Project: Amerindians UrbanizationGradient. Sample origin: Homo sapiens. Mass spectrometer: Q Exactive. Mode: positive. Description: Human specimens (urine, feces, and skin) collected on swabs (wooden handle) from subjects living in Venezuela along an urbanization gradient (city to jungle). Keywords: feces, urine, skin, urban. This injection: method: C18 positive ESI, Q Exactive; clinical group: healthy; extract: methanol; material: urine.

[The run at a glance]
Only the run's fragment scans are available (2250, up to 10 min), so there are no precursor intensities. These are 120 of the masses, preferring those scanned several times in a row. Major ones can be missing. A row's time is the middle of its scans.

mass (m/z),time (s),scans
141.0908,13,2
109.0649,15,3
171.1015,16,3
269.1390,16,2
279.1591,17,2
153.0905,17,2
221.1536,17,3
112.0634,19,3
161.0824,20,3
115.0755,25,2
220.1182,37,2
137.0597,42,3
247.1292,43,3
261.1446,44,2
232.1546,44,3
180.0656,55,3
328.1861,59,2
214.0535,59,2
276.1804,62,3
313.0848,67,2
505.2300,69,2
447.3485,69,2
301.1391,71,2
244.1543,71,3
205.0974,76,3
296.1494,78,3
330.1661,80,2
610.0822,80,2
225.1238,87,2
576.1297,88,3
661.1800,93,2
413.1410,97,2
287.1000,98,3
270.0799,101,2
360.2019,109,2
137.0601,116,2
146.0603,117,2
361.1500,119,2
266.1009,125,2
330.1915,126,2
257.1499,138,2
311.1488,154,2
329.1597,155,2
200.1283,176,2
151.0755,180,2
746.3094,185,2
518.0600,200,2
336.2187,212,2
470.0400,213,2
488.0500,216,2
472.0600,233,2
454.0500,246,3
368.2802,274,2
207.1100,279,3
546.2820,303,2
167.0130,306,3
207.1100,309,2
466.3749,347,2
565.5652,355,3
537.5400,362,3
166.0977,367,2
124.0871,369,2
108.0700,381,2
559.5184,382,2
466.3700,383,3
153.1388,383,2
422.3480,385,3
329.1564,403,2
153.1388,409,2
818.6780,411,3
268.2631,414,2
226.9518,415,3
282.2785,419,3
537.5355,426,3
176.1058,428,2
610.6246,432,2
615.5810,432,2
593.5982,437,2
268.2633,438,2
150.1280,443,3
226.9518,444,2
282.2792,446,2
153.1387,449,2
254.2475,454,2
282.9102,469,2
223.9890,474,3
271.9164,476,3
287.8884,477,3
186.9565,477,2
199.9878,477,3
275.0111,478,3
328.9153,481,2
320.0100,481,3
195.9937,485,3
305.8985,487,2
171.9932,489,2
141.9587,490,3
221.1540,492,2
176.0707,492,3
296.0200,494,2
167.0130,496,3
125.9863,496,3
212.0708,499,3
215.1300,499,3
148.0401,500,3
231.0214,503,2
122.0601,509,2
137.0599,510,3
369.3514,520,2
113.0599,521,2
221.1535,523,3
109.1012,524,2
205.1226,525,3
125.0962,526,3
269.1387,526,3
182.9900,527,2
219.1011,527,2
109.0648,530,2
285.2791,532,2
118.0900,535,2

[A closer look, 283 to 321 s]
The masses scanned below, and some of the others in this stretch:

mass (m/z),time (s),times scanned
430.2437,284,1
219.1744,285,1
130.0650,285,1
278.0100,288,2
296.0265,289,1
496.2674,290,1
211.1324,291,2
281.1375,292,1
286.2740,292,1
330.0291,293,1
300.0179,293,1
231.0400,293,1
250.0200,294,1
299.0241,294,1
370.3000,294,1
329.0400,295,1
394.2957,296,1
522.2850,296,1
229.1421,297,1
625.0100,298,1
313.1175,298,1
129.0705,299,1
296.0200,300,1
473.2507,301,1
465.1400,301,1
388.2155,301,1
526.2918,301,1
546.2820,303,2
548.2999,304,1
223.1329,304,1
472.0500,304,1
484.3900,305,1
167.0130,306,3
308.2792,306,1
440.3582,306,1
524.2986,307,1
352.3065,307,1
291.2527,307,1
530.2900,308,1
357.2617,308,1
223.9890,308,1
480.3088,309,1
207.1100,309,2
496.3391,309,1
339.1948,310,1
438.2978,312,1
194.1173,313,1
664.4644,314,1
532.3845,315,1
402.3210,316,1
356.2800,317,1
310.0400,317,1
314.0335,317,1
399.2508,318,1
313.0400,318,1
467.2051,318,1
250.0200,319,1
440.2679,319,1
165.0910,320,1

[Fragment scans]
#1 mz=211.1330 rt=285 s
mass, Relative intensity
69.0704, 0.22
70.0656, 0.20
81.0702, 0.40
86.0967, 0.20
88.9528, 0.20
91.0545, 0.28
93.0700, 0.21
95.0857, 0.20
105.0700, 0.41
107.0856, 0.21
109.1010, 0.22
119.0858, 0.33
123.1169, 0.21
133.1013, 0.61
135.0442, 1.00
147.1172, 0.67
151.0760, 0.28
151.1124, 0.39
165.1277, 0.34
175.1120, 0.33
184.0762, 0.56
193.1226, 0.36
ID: Precursor loses H2O to 193.1226, CH2O2 to 165.1277, C2H4O2 to 151.1124, CH2O2 + H2O to 147.1172. By mass alone: 165.1277 C11H17O+, 151.1124 C10H15O+, 147.1172 C11H15+, 133.1013 C10H13+, 123.1169 C9H15+, 119.0858 C9H11+, 109.1010 C8H13+, 107.0856 C8H11+, 105.0700 C8H9+, 95.0857 C7H11+, 93.0700 C7H9+, 91.0545 C7H7+, 86.0967 C5H12N+, 81.0702 C6H9+, 69.0704 C5H9+. No formula scored well. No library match.

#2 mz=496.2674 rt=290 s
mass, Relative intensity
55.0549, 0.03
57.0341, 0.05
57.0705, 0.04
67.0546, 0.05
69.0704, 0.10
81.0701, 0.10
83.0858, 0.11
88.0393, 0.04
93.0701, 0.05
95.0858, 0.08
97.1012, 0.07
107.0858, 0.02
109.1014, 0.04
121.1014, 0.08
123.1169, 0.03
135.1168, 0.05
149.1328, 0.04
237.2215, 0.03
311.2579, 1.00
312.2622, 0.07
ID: The ion is C22H43NO9P+. Estimated probability 1.00. Class: Glycerophospholipids.
Peak formulas, by exact mass: 311.2579 = C19H35O3+; 135.1168 = C10H15+; 121.1014 = C9H13+; 109.1014 = C8H13+; 97.1012 = C7H13+; 95.0858 = C7H11+; 93.0701 = C7H9+; 83.0858 = C6H11+; 81.0701 = C6H9+; 69.0704 = C5H9+; 67.0546 = C5H7+; 57.0341 = C3H5O+

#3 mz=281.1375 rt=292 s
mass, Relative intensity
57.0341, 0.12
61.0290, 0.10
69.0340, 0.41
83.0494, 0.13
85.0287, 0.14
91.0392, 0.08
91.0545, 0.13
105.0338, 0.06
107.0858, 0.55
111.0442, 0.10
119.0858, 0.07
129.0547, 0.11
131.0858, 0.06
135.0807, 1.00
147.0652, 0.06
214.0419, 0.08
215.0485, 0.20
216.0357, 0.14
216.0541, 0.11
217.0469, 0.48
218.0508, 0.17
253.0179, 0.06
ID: The ion is C15H21O5+. Estimated probability 1.00.
Candidates for C15H22O6 [M+H-H2O]+, with the chance of each: Cc1ccc(C2OC(CO)C(O)C(C(O)CO)O2)cc1C (0.27); Cc1ccc(C2OCC(O)C(C(O)C(O)CO)O2)cc1C (0.09); Cc1ccc(C2OCC(O)C(C(O)C(O)CO)O2)c(C)c1 (0.07); none of these (0.57)
Peak formulas, by exact mass: 147.0652 = C6H11O4+; 135.0807 = C9H11O+; 131.0858 = C10H11+; 129.0547 = C6H9O3+; 119.0858 = C9H11+; 111.0442 = C6H7O2+; 107.0858 = C8H11+; 105.0338 = C7H5O+; 91.0545 = C7H7+; 91.0392 = C3H7O3+; 85.0287 = C4H5O2+; 83.0494 = C5H7O+; 69.0340 = C4H5O+; 61.0290 = C2H5O2+; 57.0341 = C3H5O+

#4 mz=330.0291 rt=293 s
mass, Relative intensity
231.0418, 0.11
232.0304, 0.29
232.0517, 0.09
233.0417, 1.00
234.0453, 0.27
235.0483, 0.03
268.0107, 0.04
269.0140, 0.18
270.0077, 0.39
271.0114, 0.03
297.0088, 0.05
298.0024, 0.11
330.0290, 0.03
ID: Precursor loses CH4O to 298.0024, C2H4O2 to 270.0077. No formula scored well. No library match.

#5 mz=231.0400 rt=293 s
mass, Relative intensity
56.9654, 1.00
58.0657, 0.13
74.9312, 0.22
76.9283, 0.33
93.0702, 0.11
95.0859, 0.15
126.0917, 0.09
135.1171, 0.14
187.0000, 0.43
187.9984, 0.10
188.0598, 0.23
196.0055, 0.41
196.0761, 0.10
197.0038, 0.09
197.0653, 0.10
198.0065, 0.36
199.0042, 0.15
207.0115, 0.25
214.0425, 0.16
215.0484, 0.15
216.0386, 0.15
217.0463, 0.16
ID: By mass alone: 93.0702 C7H9+. No formula scored well. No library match.

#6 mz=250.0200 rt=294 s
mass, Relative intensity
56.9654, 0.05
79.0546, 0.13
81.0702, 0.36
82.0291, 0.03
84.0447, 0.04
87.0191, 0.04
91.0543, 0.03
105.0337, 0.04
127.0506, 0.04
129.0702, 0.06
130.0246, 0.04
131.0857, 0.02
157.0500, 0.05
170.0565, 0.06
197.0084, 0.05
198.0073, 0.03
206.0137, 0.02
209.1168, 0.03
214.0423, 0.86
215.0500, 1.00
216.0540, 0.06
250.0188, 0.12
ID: Likely formula C13H9Cl2N ([M+H]+, ion C13H10Cl2N+). Estimated probability 0.71.
Peak formulas, by exact mass: 250.0188 = precursor; 215.0500 = C13H10ClN+•; 214.0423 = C13H9ClN+ (HCl lost); 129.0702 = C10H9+; 79.0546 = C6H7+

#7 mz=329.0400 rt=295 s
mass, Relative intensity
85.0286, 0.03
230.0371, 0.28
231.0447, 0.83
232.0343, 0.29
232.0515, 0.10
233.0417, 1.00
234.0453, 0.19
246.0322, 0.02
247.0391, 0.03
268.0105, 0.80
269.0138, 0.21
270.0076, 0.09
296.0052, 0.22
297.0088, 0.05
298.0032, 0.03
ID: Ion formula probably C18H14ClO2S+. Estimated probability 0.74.
Candidates for C18H13ClO2S [M+H]+, with the chance of each: methyl 4-[5-(4-chlorophenyl)thiophen-2-yl]benzoate, COC(=O)c1ccc(-c2ccc(-c3ccc(Cl)cc3)s2)cc1 (0.29); methyl 4-(4-chlorophenyl)sulfanylnaphthalene-1-carboxylate, COC(=O)c1ccc(Sc2ccc(Cl)cc2)c2ccccc12 (0.11); none of these (0.60)
Peak formulas, by exact mass: 296.0052 = C17H9ClOS+•; 268.0105 = C16H9ClS+•; 233.0417 = C16H9S+ (C2H5ClO2 lost)

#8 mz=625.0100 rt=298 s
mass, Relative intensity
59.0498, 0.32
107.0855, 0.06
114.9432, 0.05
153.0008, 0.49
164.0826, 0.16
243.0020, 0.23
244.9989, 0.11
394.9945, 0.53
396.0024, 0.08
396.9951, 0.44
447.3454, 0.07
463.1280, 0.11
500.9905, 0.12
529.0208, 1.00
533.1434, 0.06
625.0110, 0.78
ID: By mass alone: 107.0855 C8H11+, 59.0498 C3H7O+. No formula scored well. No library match.

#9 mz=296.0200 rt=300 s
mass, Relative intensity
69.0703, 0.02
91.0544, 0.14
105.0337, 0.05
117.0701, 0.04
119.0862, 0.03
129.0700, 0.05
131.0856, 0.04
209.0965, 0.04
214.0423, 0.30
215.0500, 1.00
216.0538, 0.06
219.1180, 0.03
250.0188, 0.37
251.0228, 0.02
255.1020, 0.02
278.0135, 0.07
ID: By mass alone: 91.0544 C7H7+. No formula scored well. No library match.

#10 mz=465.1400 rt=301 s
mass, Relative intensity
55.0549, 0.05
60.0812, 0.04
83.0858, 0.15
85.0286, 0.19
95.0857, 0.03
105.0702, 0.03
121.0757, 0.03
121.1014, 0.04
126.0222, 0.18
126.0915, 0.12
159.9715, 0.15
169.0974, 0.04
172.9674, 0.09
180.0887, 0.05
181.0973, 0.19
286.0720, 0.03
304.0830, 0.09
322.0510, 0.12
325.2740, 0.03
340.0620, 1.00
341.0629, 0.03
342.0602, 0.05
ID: By mass alone: 85.0286 C4H5O2+, 83.0858 C6H11+, 55.0549 C4H7+. No formula scored well. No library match.

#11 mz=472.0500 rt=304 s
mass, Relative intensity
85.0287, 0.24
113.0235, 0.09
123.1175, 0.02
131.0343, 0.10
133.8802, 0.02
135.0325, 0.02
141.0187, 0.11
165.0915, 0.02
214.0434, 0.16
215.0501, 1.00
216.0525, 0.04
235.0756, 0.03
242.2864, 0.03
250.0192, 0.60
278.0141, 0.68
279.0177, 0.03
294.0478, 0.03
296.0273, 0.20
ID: By mass alone: 141.0187 C6H5O4+, 113.0235 C5H5O3+, 85.0287 C4H5O2+. No formula scored well. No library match.

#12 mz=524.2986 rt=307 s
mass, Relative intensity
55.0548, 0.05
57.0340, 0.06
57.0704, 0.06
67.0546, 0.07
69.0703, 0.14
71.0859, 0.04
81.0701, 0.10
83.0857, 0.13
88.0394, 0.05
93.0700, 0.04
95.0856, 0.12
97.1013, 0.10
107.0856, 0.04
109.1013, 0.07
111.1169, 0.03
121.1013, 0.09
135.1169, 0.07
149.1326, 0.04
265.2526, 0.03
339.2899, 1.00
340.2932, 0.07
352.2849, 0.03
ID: The ion is C24H47NO9P+. Estimated probability 1.00. Class: Glycerophospholipids.
Peak formulas, by exact mass: 339.2899 = C21H39O3+; 135.1169 = C10H15+; 121.1013 = C9H13+; 109.1013 = C8H13+; 97.1013 = C7H13+; 95.0856 = C7H11+; 93.0700 = C7H9+; 88.0394 = C3H6NO2+; 83.0857 = C6H11+; 81.0701 = C6H9+; 69.0703 = C5H9+; 67.0546 = C5H7+; 57.0704 = C4H9+; 57.0340 = C3H5O+; 55.0548 = C4H7+

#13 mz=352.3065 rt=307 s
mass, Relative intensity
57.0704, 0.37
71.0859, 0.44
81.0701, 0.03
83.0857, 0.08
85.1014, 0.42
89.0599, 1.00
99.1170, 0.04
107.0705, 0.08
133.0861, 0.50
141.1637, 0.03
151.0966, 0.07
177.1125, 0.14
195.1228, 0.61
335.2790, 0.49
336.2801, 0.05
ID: Likely formula C18H38O5 ([M+NH4]+, ion C18H42NO5+). Estimated probability 0.96. Class: Organooxygen compounds.
Candidates for C18H38O5 [M+NH4]+, with the chance of each: 2-[2-[2-(2-decoxyethoxy)ethoxy]ethoxy]ethanol, CCCCCCCCCCOCCOCCOCCOCCO (0.37); 2-[2-[2-[2-(8-methylnonoxy)ethoxy]ethoxy]ethoxy]ethanol, CC(C)CCCCCCCOCCOCCOCCOCCO (0.05); none of these (0.58)
Peak formulas, by exact mass: 335.2790 = C18H39O5+ (NH3 lost); 195.1228 = C8H19O5+; 151.0966 = C6H15O4+; 107.0705 = C4H11O3+; 99.1170 = C7H15+; 85.1014 = C6H13+; 83.0857 = C6H11+; 71.0859 = C5H11+; 57.0704 = C4H9+

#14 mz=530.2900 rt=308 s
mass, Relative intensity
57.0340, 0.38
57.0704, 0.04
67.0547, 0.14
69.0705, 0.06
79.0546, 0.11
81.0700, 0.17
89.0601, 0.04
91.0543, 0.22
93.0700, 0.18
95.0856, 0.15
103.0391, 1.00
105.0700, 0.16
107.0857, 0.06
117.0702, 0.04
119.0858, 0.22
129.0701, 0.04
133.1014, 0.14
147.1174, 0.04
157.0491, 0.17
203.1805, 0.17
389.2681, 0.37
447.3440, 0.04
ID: The ion is C26H45NO8P+. Estimated probability 0.92. Class: Glycerophospholipids.
Peak formulas, by exact mass: 389.2681 = C24H37O4+; 203.1805 = C15H23+; 157.0491 = C7H9O4+; 147.1174 = C11H15+; 133.1014 = C10H13+; 129.0701 = C10H9+; 119.0858 = C9H11+; 117.0702 = C9H9+; 107.0857 = C8H11+; 105.0700 = C8H9+; 103.0391 = C4H7O3+; 95.0856 = C7H11+; 93.0700 = C7H9+; 91.0543 = C7H7+; 89.0601 = C4H9O2+; 81.0700 = C6H9+; 79.0546 = C6H7+; 69.0705 = C5H9+; 67.0547 = C5H7+; 57.0704 = C4H9+; 57.0340 = C3H5O+

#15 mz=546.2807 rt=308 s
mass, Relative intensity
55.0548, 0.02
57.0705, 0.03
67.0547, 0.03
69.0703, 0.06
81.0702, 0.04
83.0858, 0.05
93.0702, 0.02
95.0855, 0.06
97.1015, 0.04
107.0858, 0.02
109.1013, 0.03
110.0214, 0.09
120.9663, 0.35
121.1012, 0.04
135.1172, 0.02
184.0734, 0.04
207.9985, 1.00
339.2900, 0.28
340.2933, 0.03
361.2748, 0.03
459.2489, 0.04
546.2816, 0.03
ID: Lipid LPS 18:1 (C24H46NO9P, [M+Na]+); chains and positions are not fixed. Estimated probability 0.90.
Peak formulas, by exact mass: 546.2816 = precursor; 339.2900 = C21H39O3+; 207.9985 = C3H8NNaO6P+; 121.1012 = C9H13+; 110.0214 = C3H5NNaO2+; 95.0855 = C7H11+; 83.0858 = C6H11+; 81.0702 = C6H9+; 69.0703 = C5H9+

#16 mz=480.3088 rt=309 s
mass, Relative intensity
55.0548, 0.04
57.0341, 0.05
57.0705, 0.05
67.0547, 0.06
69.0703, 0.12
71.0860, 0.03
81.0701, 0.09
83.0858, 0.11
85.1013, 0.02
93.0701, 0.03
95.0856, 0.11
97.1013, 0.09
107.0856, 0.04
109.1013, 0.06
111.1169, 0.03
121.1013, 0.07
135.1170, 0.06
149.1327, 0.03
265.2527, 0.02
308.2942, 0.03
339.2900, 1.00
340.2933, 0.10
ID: LPE 18:1, C23H46NO7P, [M+H]+; lysophosphatidylethanolamine by its class-specific fragments.
Peak formulas, by exact mass: 339.2900 = C21H39O3+; 135.1170 = C10H15+; 121.1013 = C9H13+; 109.1013 = C8H13+; 97.1013 = C7H13+; 95.0856 = C7H11+; 83.0858 = C6H11+; 81.0701 = C6H9+; 69.0703 = C5H9+; 67.0547 = C5H7+; 57.0705 = C4H9+; 57.0341 = C3H5O+; 55.0548 = C4H7+

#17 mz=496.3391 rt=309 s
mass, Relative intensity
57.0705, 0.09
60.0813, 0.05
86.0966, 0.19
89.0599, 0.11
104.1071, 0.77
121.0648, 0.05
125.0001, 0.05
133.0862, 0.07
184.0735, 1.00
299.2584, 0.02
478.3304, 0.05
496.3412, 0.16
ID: lysophosphatidylcholine; LPC 16:0; C24H50NO7P; [M+H]+.
Peak formulas, by exact mass: 496.3412 = precursor; 478.3304 = C24H49NO6P+ (H2O lost); 184.0735 = C5H15NO4P+; 125.0001 = C2H6O4P+; 121.0648 = C8H9O+; 104.1071 = C5H14NO+; 86.0966 = C5H12N+; 60.0813 = C3H10N+; 57.0705 = C4H9+

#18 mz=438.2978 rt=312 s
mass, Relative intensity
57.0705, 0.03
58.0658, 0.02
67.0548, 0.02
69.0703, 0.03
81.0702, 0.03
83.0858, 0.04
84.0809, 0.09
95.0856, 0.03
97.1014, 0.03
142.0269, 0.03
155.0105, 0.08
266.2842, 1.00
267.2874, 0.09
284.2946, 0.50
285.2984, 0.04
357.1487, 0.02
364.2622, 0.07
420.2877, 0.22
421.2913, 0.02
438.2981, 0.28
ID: Lipid LPE O-16:1 (C21H44NO6P, [M+H]+), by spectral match. Belongs to ether lysophosphatidylethanolamine.
Peak formulas, by exact mass: 438.2981 = precursor; 420.2877 = C21H43NO5P+ (H2O lost); 364.2622 = C18H39NO4P+ (C3H6O2 lost); 284.2946 = C18H38NO+; 266.2842 = C18H36N+; 155.0105 = C3H8O5P+; 142.0269 = C2H9NO4P+; 97.1014 = C7H13+; 95.0856 = C7H11+; 84.0809 = C5H10N+; 83.0858 = C6H11+; 81.0702 = C6H9+

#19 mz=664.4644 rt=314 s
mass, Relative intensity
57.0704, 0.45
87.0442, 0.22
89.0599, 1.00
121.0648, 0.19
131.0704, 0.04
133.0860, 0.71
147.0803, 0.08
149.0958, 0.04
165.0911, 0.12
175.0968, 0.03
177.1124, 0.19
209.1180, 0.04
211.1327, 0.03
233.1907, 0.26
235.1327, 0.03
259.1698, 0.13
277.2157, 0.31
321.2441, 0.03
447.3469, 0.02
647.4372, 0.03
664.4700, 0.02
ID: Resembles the [M+NH4]+ spectrum of Nonoxynol-9 (CCCCCCCCCc1ccc(OCCOCCOCCOCCOCCOCCOCCOCCOCCO)cc1, m/z 634.4525); the precursor differs by +CH2O. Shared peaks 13, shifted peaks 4. That gives C34H62O11 ([M+NH4]+). Treat the relationship as a lead only.
Peak formulas, by exact mass: 664.4700 = precursor; 647.4372 = C34H63O11+ (NH3 lost); 321.2441 = C20H33O3+; 277.2157 = C18H29O2+; 211.1327 = C12H19O3+; 209.1180 = C12H17O3+; 177.1124 = C8H17O4+; 175.0968 = C8H15O4+; 165.0911 = C10H13O2+; 149.0958 = C10H13O+; 147.0803 = C10H11O+; 133.0860 = C6H13O3+; 131.0704 = C6H11O3+; 121.0648 = C8H9O+; 89.0599 = C4H9O2+; 87.0442 = C4H7O2+; 57.0704 = C4H9+

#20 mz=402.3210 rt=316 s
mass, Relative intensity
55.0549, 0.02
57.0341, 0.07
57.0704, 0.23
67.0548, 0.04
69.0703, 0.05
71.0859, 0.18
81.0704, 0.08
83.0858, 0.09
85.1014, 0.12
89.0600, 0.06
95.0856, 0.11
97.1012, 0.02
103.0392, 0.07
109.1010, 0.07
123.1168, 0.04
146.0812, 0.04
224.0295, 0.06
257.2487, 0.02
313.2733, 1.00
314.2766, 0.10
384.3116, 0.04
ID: The ion is C22H44NO5+. Estimated probability 0.93. Class: Carboxylic acids and derivatives.
Peak formulas, by exact mass: 384.3116 = C22H42NO4+ (H2O lost); 313.2733 = C19H37O3+ (C3H7NO2 lost); 146.0812 = C6H12NO3+; 123.1168 = C9H15+; 109.1010 = C8H13+; 103.0392 = C4H7O3+; 95.0856 = C7H11+; 85.1014 = C6H13+; 83.0858 = C6H11+; 81.0704 = C6H9+; 71.0859 = C5H11+; 69.0703 = C5H9+; 57.0704 = C4H9+; 57.0341 = C3H5O+

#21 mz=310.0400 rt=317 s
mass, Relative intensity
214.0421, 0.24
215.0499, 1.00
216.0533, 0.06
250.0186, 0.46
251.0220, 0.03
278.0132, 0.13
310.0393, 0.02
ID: Tentatively methyl 2-[2-(2,6-dichloroanilino)phenyl]acetate, COC(=O)Cc1ccccc1Nc1c(Cl)cccc1Cl (C15H13Cl2NO2, [M+H]+). Estimated probability 0.66. Class: Benzene and substituted derivatives.
Candidates for C15H13Cl2NO2 [M+H]+, with the chance of each: methyl 2-[2-(2,6-dichloroanilino)phenyl]acetate, COC(=O)Cc1ccccc1Nc1c(Cl)cccc1Cl (0.66); none of these (0.34)
Peak formulas, by exact mass: 310.0393 = precursor; 278.0132 = C14H10Cl2NO+ (CH4O lost); 250.0186 = C13H10Cl2N+ (C2H4O2 lost); 215.0499 = C13H10ClN+•; 214.0421 = C13H9ClN+ (C2H5ClO2 lost)

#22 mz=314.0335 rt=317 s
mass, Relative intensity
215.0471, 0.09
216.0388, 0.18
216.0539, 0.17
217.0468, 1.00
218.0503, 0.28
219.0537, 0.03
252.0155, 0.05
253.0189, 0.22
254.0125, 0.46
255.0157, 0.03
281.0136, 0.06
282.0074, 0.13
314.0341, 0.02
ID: Precursor loses CH4O to 282.0074, C2H4O2 to 254.0125. No formula scored well. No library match.

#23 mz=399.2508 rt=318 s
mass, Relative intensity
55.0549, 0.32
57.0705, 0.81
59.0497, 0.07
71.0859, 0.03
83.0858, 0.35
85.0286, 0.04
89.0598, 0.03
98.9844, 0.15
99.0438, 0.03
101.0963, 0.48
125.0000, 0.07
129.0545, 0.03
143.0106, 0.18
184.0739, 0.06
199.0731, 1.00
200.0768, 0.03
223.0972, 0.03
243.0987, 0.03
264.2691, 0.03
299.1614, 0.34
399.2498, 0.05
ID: Best structure, with high confidence: Tri(butoxyethyl)phosphate, CCCCOCCOP(=O)(OCCOCCCC)OCCOCCCC (C18H39O7P, [M+H]+). Estimated probability 0.97. Class: Organic phosphoric acids and derivatives.
Candidates for C18H39O7P [M+H]+, with the chance of each: Tri(butoxyethyl)phosphate, CCCCOCCOP(=O)(OCCOCCCC)OCCOCCCC (0.97); none of these (0.03)
Peak formulas, by exact mass: 399.2498 = precursor; 299.1614 = C12H28O6P+; 199.0731 = C6H16O5P+; 143.0106 = C2H8O5P+; 125.0000 = C2H6O4P+; 101.0963 = C6H13O+; 98.9844 = H4O4P+; 83.0858 = C6H11+; 59.0497 = C3H7O+; 57.0705 = C4H9+; 55.0549 = C4H7+

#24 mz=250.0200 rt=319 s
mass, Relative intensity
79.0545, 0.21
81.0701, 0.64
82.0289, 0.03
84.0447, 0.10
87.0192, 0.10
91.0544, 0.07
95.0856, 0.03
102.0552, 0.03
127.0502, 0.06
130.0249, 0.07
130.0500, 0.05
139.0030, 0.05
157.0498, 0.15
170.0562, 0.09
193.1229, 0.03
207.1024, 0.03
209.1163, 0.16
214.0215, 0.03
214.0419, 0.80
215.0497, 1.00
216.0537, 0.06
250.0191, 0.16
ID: Likely formula C13H9Cl2N ([M+H]+, ion C13H10Cl2N+). Estimated probability 0.71.
Peak formulas, by exact mass: 250.0191 = precursor; 215.0497 = C13H10ClN+•; 214.0419 = C13H9ClN+ (HCl lost); 91.0544 = C7H7+; 79.0545 = C6H7+

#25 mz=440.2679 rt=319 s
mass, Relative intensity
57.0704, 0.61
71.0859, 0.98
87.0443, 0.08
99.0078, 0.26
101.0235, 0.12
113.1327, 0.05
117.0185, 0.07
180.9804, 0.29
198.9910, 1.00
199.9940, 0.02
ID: [M+NH4]+, C20H38O7S, CCCCC(CC)COC(=O)CC(C(=O)OCC(CC)CCCC)S(=O)(=O)O, Docusate [level 2]. Belongs to Lipids and lipid-like molecules / Fatty Acyls.
Peak formulas, by exact mass: 198.9910 = C4H7O7S+; 180.9804 = C4H5O6S+; 117.0185 = C4H5O4+; 101.0235 = C4H5O3+; 99.0078 = C4H3O3+; 71.0859 = C5H11+; 57.0704 = C4H9+

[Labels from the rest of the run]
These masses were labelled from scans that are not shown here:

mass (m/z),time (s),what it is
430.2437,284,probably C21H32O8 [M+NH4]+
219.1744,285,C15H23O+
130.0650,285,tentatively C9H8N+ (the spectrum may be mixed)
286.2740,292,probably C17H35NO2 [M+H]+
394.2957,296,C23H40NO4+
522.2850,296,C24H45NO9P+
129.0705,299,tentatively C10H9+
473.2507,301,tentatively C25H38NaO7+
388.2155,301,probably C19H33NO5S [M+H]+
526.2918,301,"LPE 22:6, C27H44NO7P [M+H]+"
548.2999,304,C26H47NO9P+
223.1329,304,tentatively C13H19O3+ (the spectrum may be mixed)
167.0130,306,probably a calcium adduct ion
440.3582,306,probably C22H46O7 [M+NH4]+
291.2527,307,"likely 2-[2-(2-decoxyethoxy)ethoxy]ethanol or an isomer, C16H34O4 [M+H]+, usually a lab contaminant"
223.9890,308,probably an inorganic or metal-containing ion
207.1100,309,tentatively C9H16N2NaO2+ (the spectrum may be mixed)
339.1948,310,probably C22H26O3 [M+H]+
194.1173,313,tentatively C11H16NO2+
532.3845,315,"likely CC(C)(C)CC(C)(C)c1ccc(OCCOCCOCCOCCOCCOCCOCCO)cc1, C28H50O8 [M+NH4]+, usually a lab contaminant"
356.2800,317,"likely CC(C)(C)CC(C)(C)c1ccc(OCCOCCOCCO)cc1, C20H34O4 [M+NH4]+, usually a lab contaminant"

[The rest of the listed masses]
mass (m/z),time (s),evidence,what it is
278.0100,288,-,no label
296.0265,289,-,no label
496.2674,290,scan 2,C22H43NO9P+
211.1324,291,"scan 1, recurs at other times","no label (perhaps background, or a peak's tail)"
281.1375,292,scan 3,C15H21O5+
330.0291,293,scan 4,no label
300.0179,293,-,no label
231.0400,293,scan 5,no label
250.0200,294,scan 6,probably C13H9Cl2N [M+H]+
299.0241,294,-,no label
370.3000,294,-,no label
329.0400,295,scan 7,tentatively C18H14ClO2S+
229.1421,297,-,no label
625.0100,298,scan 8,no label
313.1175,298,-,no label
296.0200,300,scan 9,no label
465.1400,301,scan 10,no label
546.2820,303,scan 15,"LPS 18:1, C24H46NO9P [M+Na]+"
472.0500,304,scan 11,no label
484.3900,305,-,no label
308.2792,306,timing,"probably [M+NH4]+ of the molecule that gives 291.2527 (likely 2-[2-(2-decoxyethoxy)ethoxy]ethanol or an isomer), usually a lab contaminant"
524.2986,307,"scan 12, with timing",probably [M+H]+ of the molecule that gives 546.2820 (LPS 18:1)
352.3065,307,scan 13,probably C18H38O5 [M+NH4]+
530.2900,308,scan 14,C26H45NO8P+
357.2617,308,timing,probably [M+Na]+ of the molecule that gives 352.3065 (C18H38O5)
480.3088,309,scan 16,"LPE 18:1, C23H46NO7P [M+H]+"
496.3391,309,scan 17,"LPC 16:0, C24H50NO7P [M+H]+"
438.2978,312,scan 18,"putatively LPE O-16:1, C21H44NO6P [M+H]+"
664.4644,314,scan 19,probably C34H62O11 [M+NH4]+
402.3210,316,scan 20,C22H44NO5+
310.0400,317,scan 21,"tentatively methyl 2-[2-(2,6-dichloroanilino)phenyl]acetate, C15H13Cl2NO2 [M+H]+"
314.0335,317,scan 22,no label
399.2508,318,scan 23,"Tri(butoxyethyl)phosphate, C18H39O7P [M+H]+, usually a lab contaminant"
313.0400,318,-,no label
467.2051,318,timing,"probably [M+2Na-H]+ of the molecule that gives 440.2679 (putatively Docusate), usually a lab contaminant"
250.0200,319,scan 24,probably C13H9Cl2N [M+H]+
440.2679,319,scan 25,"putatively Docusate, C20H38O7S [M+NH4]+, usually a lab contaminant"
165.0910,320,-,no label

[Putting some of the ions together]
- At 303 s, 2 masses probably come from one molecule, LPS 18:1 (C24H46NO9P): 546.2820 [M+Na]+ and 524.2986 [M+H]+.
- At 307 s, 2 masses probably come from one molecule, C18H38O5: 352.3065 [M+NH4]+ and 357.2617 [M+Na]+.
- At 307 s, 2 masses probably come from one molecule, likely 2-[2-(2-decoxyethoxy)ethoxy]ethanol or an isomer (C16H34O4), usually a lab contaminant: 291.2527 [M+H]+ and 308.2792 [M+NH4]+.
- At 319 s, 2 masses probably come from one molecule, putatively Docusate (C20H38O7S), usually a lab contaminant: 440.2679 [M+NH4]+ and 467.2051 [M+2Na-H]+.